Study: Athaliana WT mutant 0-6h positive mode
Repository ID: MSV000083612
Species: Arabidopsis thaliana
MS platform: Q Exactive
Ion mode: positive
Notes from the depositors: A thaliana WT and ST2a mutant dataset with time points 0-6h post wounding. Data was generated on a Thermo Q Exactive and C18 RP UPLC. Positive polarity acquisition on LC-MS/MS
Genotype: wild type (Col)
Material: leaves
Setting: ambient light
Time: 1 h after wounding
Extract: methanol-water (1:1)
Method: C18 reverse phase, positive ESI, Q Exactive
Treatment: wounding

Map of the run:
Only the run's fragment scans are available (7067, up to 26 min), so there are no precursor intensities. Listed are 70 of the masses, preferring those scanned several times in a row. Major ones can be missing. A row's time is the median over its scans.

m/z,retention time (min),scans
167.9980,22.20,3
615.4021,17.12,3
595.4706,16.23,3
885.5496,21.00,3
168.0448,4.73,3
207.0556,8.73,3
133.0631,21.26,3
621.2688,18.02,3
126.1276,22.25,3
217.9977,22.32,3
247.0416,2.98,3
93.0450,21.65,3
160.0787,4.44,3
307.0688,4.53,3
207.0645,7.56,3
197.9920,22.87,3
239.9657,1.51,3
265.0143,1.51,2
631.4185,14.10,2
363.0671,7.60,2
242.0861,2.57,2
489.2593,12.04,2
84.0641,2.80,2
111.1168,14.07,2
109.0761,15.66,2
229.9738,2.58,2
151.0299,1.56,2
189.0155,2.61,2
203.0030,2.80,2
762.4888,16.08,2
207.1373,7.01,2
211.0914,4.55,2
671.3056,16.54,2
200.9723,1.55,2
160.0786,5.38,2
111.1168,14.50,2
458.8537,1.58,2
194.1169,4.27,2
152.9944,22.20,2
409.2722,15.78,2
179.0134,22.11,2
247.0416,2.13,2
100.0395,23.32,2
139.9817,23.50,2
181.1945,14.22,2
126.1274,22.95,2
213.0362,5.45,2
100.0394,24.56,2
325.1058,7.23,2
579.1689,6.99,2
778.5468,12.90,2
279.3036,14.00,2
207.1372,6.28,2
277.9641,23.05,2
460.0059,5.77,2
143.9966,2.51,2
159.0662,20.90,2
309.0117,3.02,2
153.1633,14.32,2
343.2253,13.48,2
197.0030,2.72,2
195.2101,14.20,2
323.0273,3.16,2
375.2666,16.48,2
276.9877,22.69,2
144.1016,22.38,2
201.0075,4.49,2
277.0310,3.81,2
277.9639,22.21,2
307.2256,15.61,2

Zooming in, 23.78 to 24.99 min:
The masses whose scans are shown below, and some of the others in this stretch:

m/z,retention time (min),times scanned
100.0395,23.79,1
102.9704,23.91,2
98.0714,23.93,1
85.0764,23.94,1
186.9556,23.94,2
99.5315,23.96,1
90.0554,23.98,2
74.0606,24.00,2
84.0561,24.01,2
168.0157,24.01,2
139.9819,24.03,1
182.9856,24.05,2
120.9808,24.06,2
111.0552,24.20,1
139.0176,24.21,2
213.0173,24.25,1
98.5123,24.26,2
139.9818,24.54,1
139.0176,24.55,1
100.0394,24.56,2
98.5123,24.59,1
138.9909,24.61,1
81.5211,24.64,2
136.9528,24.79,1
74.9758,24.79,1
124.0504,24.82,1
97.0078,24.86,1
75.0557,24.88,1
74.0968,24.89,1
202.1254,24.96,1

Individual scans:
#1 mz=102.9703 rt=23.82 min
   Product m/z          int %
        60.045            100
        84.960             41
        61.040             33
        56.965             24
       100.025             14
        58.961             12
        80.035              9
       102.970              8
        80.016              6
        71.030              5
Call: Likely calcium adduct ion: CaC2H2NNa+. Estimated probability 0.59.

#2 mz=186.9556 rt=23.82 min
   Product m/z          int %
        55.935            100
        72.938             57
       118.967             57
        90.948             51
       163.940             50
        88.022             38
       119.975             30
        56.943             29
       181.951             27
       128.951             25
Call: Reads as inorganic or metal-containing ion. Estimated probability 0.80.

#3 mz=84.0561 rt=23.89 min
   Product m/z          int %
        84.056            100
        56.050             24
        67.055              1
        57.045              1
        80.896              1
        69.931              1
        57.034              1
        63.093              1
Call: Likely formula C3H5N3 ([M+H]+, ion C3H6N3+).

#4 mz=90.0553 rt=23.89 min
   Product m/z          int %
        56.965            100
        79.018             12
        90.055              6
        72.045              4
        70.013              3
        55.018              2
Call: Tentative composition C3H8NO2+. Some main peaks are unassigned, so the spectrum may be mixed.

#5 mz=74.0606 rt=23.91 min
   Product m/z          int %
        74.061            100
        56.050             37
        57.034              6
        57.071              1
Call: Tentative composition C3H8NO+. Estimated probability 0.89.
Structure candidates for C3H7NO [M+H]+, most likely first:
- 2-aminoprop-2-en-1-ol, C=C(N)CO 0.15
- N-Methylacetamide, CNC(C)=O 0.11
- Propanamide, CCC(N)=O 0.09
- 3-aminoprop-2-en-1-ol, NC=CCO 0.08
- Aminoacetone, CC(=O)CN 0.07
- not listed 0.50
Fragment ions:
- 74.061 C3H8NO+ (precursor)
- 57.034 C3H5O+
- 56.050 C3H6N+

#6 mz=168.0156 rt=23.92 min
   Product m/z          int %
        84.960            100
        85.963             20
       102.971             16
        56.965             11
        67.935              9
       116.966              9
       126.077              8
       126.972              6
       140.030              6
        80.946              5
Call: Reads as inorganic or metal-containing ion. Estimated probability 0.80.

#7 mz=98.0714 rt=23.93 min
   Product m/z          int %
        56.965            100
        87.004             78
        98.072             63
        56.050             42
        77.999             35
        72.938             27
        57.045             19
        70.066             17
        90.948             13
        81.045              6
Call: Likely formula C4H7N3 ([M+H]+, ion C4H8N3+). Some main peaks are unassigned, so the spectrum may be mixed.

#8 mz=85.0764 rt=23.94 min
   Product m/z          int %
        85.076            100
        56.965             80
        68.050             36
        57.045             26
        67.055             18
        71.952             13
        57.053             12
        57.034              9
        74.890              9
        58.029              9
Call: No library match. No confident formula. Neutral losses: NH3 to 68.050, C2H4 to 57.045. Fragments with one fitting formula: 68.050 C4H6N+, 57.045 C2H5N2+.

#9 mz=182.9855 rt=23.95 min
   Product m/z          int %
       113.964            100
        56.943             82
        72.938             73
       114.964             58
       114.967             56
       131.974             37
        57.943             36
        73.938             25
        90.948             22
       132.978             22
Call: Reads as inorganic or metal-containing ion. Estimated probability 0.80.

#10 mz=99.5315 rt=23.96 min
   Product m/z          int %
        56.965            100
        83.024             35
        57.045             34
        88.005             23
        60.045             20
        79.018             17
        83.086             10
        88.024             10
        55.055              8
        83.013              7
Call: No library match. No confident formula.

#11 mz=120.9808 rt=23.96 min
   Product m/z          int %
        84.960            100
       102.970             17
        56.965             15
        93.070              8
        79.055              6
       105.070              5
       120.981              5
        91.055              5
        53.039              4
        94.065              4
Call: Reads as inorganic or metal-containing ion. Estimated probability 0.80.

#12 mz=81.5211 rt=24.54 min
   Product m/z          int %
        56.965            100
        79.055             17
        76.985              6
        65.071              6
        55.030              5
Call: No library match. No confident formula.

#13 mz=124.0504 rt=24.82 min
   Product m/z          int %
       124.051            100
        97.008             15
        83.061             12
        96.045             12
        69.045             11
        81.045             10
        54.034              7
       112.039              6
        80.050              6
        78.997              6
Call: Tentative composition C5H6N3O+. This spectrum alone may not be enough to confirm it.

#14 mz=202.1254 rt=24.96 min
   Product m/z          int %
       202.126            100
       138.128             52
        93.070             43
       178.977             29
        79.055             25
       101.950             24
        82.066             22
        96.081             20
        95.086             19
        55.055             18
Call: Likely 9-methanesulfinylnonanenitrile, C[S+]([O-])CCCCCCCCC#N or a close isomer (C10H19NOS, [M+H]+). Estimated probability 0.78.
Structure candidates for C10H19NOS [M+H]+, most likely first:
- 9-methanesulfinylnonanenitrile, C[S+]([O-])CCCCCCCCC#N 0.35
- not listed 0.65
Fragment ions:
- 202.126 C10H20NOS+ (precursor)
- 138.128 C9H16N+
- 96.081 C6H10N+
- 95.086 C7H11+
- 93.070 C7H9+
- 82.066 C5H8N+
- 79.055 C6H7+
- 55.055 C4H7+

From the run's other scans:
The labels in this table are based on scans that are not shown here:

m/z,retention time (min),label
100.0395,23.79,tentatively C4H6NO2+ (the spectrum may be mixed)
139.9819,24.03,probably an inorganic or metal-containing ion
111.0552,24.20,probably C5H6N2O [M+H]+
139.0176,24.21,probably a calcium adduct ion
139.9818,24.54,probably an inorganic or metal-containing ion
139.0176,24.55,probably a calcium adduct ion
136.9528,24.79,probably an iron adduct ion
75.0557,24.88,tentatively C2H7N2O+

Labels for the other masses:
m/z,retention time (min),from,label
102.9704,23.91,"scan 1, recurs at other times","probably a calcium adduct ion (perhaps background, or a peak's tail)"
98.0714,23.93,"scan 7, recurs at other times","probably C4H7N3 [M+H]+ (the spectrum may be mixed) (perhaps background, or a peak's tail)"
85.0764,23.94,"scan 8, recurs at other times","not assigned (perhaps background, or a peak's tail)"
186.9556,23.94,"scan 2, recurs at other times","probably an inorganic or metal-containing ion (perhaps background, or a peak's tail)"
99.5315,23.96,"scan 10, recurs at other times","not assigned (perhaps background, or a peak's tail)"
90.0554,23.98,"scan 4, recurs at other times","tentatively C3H8NO2+ (the spectrum may be mixed) (perhaps background, or a peak's tail)"
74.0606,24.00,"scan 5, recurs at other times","tentatively C3H8NO+ (perhaps background, or a peak's tail)"
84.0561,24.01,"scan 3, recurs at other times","probably C3H5N3 [M+H]+ (perhaps background, or a peak's tail)"
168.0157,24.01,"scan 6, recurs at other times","probably an inorganic or metal-containing ion (perhaps background, or a peak's tail)"
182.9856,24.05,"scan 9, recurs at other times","probably an inorganic or metal-containing ion (perhaps background, or a peak's tail)"
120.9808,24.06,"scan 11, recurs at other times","probably an inorganic or metal-containing ion (perhaps background, or a peak's tail)"
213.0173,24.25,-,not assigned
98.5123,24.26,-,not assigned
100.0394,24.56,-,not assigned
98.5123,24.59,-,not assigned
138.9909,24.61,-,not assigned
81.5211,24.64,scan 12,not assigned
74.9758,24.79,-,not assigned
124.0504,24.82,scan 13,tentatively C5H6N3O+
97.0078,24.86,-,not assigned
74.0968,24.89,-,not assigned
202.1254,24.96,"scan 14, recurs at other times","likely 9-methanesulfinylnonanenitrile or an isomer, C10H19NOS [M+H]+ (perhaps background, or a peak's tail)"